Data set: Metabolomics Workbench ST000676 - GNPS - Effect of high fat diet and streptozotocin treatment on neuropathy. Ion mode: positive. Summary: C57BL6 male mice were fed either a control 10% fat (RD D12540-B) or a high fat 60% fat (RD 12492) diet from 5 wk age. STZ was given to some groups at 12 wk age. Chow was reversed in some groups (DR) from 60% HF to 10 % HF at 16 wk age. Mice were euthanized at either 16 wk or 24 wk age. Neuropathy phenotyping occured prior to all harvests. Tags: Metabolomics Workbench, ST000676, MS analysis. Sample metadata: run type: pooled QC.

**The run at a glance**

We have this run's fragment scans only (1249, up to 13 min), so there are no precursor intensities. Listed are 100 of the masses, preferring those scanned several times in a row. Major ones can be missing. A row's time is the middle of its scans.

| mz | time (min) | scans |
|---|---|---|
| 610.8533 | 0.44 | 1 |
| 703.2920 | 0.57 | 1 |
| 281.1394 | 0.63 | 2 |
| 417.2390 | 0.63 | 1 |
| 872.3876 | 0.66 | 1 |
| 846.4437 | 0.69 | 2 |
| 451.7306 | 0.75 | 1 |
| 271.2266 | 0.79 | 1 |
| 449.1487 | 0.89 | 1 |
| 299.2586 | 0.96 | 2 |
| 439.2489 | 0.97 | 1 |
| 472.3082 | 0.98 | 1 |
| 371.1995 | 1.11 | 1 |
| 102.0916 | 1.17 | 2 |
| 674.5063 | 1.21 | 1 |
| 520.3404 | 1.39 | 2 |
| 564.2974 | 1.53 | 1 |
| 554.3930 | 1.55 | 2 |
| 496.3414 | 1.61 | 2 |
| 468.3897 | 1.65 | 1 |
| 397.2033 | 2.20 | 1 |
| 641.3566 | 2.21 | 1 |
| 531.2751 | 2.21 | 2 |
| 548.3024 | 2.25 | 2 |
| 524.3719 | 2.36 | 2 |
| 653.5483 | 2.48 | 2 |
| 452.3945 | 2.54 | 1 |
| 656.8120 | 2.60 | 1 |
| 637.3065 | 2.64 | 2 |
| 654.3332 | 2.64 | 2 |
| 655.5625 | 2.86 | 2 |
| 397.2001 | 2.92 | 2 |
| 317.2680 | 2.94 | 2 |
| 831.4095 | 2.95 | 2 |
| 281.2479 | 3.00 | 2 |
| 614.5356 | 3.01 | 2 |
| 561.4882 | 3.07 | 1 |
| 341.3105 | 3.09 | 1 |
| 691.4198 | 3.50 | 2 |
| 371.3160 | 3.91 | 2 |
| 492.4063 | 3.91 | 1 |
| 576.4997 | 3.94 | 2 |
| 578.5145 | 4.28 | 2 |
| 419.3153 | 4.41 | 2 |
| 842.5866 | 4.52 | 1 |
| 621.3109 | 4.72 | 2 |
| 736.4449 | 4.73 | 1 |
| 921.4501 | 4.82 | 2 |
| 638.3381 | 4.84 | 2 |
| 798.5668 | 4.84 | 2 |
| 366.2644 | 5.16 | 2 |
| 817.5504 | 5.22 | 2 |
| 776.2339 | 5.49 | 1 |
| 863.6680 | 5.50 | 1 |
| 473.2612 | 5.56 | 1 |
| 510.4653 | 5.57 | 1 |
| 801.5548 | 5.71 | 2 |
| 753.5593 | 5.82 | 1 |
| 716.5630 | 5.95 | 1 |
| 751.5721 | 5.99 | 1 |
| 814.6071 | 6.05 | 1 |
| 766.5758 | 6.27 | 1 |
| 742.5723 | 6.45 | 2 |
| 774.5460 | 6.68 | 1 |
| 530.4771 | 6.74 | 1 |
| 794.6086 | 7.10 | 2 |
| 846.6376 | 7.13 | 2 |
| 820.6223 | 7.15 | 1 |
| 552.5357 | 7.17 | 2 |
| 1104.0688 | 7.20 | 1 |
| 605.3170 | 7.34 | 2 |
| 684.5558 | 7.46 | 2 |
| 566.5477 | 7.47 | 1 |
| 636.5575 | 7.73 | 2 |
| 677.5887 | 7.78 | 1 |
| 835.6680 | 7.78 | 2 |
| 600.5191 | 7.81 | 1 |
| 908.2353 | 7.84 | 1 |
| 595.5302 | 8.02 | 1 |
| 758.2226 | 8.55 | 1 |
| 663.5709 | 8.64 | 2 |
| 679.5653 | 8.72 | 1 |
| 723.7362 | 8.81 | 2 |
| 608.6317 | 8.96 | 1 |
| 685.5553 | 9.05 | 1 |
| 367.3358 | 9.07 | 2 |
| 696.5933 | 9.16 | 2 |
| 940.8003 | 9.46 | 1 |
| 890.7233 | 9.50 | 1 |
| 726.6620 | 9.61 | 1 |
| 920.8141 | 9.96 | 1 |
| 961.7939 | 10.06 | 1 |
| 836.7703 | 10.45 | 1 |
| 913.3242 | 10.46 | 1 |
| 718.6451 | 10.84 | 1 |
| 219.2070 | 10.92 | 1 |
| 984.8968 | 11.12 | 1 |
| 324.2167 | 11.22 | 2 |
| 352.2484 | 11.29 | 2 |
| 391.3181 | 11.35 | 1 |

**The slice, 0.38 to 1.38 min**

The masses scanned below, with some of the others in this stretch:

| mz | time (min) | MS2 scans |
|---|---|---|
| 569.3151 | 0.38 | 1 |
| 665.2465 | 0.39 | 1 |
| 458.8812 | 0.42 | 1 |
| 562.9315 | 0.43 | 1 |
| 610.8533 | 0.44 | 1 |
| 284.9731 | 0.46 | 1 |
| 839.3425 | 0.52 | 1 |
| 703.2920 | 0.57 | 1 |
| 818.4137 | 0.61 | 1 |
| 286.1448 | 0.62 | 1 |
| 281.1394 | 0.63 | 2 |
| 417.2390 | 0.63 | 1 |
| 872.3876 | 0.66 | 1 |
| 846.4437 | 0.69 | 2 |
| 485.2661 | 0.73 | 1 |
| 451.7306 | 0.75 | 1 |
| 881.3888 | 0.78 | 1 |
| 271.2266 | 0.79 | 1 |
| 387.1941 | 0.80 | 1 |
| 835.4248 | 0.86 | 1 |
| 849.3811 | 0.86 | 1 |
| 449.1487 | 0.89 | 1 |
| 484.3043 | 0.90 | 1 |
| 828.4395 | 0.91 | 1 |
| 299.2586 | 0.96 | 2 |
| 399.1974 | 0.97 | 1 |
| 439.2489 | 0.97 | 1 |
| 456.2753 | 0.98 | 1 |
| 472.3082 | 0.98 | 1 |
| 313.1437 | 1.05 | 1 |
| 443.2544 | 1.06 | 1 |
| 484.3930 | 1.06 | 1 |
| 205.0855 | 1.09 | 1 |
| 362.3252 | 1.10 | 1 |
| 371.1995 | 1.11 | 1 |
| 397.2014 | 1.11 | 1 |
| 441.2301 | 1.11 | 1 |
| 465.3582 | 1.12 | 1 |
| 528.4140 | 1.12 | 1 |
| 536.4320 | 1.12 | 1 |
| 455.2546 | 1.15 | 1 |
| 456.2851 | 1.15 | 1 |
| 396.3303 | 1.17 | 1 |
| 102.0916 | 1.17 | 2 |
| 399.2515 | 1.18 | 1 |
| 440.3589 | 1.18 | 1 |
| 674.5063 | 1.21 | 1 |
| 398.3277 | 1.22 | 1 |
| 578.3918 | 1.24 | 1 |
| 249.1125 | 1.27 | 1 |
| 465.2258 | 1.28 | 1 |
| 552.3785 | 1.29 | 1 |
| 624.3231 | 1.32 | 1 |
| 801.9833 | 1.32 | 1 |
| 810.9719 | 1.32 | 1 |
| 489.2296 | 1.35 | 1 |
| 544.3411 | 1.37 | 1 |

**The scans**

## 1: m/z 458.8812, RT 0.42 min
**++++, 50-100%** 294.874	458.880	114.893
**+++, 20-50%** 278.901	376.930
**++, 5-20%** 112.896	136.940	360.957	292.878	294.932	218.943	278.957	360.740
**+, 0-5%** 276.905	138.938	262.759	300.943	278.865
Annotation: Likely inorganic or metal-containing ion. Confidence 0.80.

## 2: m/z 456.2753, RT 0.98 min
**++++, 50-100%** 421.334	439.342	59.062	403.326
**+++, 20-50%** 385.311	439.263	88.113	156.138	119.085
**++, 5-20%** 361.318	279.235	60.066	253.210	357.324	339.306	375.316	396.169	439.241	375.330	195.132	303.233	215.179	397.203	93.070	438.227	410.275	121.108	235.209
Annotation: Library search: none. No formula scored well. Low-mass fragments fit 119.085 C9H11+, 93.070 C7H9+.

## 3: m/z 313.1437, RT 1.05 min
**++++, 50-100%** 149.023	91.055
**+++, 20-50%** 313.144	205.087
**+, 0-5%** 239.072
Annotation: Likely Benzyl butyl phthalate, CCCCOC(=O)c1ccccc1C(=O)OCc1ccccc1 or a close isomer (C19H20O4, [M+H]+). Confidence 0.81. Likely class: Benzene and substituted derivatives.
Peak assignments: 91.055: C7H7+; 149.023: C8H5O3+; 205.087: C12H13O3+; 313.144: C19H21O4+ precursor
Ranked candidates for C19H20O4 [M+H]+: Benzyl butyl phthalate, CCCCOC(=O)c1ccccc1C(=O)OCc1ccccc1, p=0.45; not listed, p=0.55

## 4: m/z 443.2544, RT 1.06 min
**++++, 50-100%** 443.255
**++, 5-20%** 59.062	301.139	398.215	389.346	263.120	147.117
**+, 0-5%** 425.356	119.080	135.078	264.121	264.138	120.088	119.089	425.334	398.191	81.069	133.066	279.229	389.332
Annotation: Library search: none. No formula scored well. Low-mass fragments fit 147.117 C11H15+, 81.069 C6H9+.

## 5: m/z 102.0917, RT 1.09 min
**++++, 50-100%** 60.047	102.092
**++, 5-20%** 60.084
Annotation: Best ion formula, uncertain: C5H12NO+.

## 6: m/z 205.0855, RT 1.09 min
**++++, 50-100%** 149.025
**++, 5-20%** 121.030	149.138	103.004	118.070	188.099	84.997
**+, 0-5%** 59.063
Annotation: Composition C12H13O3+; not identified further. This scan alone may not settle the call.

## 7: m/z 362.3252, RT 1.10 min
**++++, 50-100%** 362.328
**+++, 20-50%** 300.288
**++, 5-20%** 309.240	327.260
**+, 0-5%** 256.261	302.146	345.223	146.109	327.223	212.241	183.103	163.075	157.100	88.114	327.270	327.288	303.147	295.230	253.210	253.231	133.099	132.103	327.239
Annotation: Best ion formula, uncertain: C20H44NO4+. This scan alone may not settle the call.

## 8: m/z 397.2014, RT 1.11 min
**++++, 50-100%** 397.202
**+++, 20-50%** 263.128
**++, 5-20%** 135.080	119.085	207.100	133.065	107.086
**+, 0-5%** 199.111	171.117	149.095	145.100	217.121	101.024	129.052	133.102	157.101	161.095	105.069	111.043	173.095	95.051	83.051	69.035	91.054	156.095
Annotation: Best ion formula, uncertain: C24H29O5+. Confidence 0.58.
Peak assignments: 91.054: C7H7+; 101.024: C4H5O3+; 105.069: C8H9+; 107.086: C8H11+; 111.043: C6H7O2+; 119.085: C9H11+; 133.065: C9H9O+; 133.102: C10H13+; 135.080: C9H11O+; 157.101: C12H13+; 161.095: C11H13O+; 171.117: C13H15+; 199.111: C14H15O+; 263.128: C15H19O4+; 397.202: C24H29O5+ precursor
Ranked candidates for C24H30O6 [M+H-H2O]+: Dimethyldibenzylidene sorbitol, Cc1ccc(C2OC3COC(c4ccc(C)c(C)c4)OC3C(C(O)CO)O2)cc1C, p=0.10; Cc1cc(C)cc(C2OC3COC(c4cc(C)cc(C)c4)OC3C(C(O)CO)O2)c1, p=0.03; not listed, p=0.87

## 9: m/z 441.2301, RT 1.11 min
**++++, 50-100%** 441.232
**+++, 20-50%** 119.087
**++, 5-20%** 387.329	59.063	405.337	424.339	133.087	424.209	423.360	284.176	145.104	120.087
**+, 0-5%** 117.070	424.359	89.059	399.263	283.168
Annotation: Best ion formula, uncertain: C24H30FN4O3+.

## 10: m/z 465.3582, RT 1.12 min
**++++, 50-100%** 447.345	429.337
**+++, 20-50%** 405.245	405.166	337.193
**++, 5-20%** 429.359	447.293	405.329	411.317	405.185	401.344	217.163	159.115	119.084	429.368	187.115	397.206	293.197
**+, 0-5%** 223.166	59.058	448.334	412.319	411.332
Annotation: Ion C28H49O5+, likely [M+H]+ of C28H48O5; structure open. Confidence 0.75.
Peak assignments: 429.337: C28H45O3+; 447.345: C28H47O4+

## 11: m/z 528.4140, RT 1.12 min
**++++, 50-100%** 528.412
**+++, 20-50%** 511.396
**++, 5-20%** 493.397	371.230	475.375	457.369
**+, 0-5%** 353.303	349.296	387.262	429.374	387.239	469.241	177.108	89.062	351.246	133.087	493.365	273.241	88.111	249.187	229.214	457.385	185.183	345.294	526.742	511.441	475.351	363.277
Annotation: Best ion formula, uncertain: C26H58NO9+. This scan alone may not settle the call.

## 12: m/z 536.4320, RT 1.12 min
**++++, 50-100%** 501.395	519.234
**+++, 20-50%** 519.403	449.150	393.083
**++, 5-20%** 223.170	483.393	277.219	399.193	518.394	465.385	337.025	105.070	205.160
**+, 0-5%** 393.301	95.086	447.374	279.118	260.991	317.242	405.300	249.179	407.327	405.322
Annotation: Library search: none. No formula scored well. Losses from the precursor: NH3 to 519.403, H2O + NH3 to 501.395. Low-mass fragments fit 105.070 C8H9+.

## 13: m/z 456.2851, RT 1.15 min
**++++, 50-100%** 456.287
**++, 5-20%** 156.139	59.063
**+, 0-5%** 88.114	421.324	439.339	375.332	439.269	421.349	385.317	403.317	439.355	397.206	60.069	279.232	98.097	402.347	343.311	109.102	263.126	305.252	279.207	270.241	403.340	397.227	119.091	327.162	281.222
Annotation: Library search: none. No formula scored well. Low-mass fragments fit 156.139 C9H18NO+, 109.102 C8H13+, 98.097 C6H12N+.

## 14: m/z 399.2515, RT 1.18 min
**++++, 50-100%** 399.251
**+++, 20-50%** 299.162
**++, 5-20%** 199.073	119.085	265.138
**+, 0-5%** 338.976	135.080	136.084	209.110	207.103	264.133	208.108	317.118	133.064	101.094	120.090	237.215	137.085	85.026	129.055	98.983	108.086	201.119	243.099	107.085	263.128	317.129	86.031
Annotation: Likely Tri(butoxyethyl)phosphate, CCCCOCCOP(=O)(OCCOCCCC)OCCOCCCC or a close isomer (C18H39O7P, [M+H]+). Confidence 0.72. Likely class: Organic phosphoric acids and derivatives.
Peak assignments: 98.983: H4O4P+; 107.085: C8H11+; 119.085: C9H11+; 129.055: C6H9O3+; 133.064: C9H9O+; 135.080: C9H11O+; 199.073: C6H16O5P+; 243.099: C8H20O6P+; 299.162: C12H28O6P+; 399.251: C18H40O7P+ precursor
Ranked candidates for C18H39O7P [M+H]+: Tri(butoxyethyl)phosphate, CCCCOCCOP(=O)(OCCOCCCC)OCCOCCCC, p=0.57; tris[1-(2-methylpropoxy)ethyl] phosphate, CC(C)COC(C)OP(=O)(OC(C)OCC(C)C)OC(C)OCC(C)C, p=0.12; tris(1-propoxypropyl) phosphate, CCCOC(CC)OP(=O)(OC(CC)OCCC)OC(CC)OCCC, p=0.05; not listed, p=0.26

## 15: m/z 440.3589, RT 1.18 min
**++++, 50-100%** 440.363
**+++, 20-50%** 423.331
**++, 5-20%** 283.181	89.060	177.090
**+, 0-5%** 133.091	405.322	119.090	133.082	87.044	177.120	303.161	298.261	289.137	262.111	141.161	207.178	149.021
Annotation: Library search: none. No formula scored well. Losses from the precursor: NH3 to 423.331. Low-mass fragments fit 89.060 C4H9O2+.

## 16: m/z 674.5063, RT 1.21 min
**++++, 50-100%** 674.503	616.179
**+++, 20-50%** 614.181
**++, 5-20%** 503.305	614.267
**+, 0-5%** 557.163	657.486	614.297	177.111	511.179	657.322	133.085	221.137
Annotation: Best ion formula, uncertain: C33H72NO12+.

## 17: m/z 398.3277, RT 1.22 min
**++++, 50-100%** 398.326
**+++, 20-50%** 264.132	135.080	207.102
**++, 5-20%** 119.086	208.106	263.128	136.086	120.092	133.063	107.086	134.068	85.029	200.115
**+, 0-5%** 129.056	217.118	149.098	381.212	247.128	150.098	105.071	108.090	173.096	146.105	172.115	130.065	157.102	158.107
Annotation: Best ion formula, uncertain: C23H44NO4+.

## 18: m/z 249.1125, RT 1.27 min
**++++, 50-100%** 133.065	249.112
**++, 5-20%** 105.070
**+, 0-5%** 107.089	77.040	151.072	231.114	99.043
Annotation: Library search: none. Ranked ion formulas (unconfirmed): C14H17O4+ 0.81. If right, neutral C14H16O4, [M+H]+. If C14H17O4+: fragments: 133.065 C9H9O+, 105.070 C8H9+.

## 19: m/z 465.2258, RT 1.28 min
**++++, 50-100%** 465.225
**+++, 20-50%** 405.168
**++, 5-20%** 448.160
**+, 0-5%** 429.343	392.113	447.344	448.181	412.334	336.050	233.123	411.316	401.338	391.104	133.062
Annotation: Best ion formula, uncertain: C26H34NaO6+. This ion alone may not settle the call. Confidence 0.76.
Peak assignments: 405.168: C23H26NaO5+; 465.225: C26H34NaO6+ precursor

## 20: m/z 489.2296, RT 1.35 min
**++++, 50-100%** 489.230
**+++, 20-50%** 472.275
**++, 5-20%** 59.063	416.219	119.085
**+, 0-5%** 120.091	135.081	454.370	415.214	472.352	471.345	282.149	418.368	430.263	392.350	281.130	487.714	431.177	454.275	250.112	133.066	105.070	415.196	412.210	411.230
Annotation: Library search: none. No formula scored well. Low-mass fragments fit 135.081 C9H11O+, 119.085 C9H11+.

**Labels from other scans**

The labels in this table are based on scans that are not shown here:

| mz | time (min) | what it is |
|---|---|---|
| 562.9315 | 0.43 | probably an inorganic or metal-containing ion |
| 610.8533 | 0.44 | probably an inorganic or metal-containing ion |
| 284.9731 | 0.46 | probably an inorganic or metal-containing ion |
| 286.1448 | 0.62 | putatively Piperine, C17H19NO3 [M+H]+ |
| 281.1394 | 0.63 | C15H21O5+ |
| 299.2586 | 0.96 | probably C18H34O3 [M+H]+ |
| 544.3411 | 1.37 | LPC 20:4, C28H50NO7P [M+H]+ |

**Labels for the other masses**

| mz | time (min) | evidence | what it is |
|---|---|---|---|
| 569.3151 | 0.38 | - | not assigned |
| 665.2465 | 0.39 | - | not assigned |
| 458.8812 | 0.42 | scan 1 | probably an inorganic or metal-containing ion |
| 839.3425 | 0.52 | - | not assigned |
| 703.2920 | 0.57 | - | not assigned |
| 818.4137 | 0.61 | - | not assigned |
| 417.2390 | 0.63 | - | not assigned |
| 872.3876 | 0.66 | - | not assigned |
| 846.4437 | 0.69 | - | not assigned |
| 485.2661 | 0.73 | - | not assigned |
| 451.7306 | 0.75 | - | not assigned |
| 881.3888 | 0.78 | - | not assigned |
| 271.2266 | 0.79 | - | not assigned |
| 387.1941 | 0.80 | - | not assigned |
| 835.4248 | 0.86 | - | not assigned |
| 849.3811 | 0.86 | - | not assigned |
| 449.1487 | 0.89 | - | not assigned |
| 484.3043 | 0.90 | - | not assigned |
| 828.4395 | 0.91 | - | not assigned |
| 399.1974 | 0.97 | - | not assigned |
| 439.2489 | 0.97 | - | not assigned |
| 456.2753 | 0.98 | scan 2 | not assigned |
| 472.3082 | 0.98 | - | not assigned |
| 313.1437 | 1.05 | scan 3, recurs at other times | likely Benzyl butyl phthalate or an isomer, C19H20O4 [M+H]+, usually a lab contaminant (perhaps background, or a peak's tail) |
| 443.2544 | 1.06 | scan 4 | not assigned |
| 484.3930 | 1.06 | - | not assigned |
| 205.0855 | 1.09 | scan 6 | probably C12H13O3+ |
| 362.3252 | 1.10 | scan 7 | tentatively C20H44NO4+ |
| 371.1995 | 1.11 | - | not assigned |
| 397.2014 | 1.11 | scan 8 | tentatively C24H29O5+ |
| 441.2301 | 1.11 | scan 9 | tentatively C24H30FN4O3+ |
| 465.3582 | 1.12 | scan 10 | probably C28H48O5 [M+H]+ |
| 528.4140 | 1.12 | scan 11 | tentatively C26H58NO9+ |
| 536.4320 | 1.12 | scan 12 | not assigned |
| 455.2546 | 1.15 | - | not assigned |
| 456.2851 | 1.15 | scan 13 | not assigned |
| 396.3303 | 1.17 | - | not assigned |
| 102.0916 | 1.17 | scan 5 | tentatively C5H12NO+ |
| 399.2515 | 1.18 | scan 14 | likely Tri(butoxyethyl)phosphate or an isomer, C18H39O7P [M+H]+, usually a lab contaminant |
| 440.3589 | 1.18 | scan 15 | not assigned |
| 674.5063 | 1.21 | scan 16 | tentatively C33H72NO12+ |
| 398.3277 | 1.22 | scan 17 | tentatively C23H44NO4+ |
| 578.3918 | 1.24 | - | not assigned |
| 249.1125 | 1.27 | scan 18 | not assigned |
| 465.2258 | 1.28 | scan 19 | tentatively C26H34NaO6+ |
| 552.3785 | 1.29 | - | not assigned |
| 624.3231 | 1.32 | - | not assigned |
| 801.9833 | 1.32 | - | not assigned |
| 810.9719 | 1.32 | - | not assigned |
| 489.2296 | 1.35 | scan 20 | not assigned |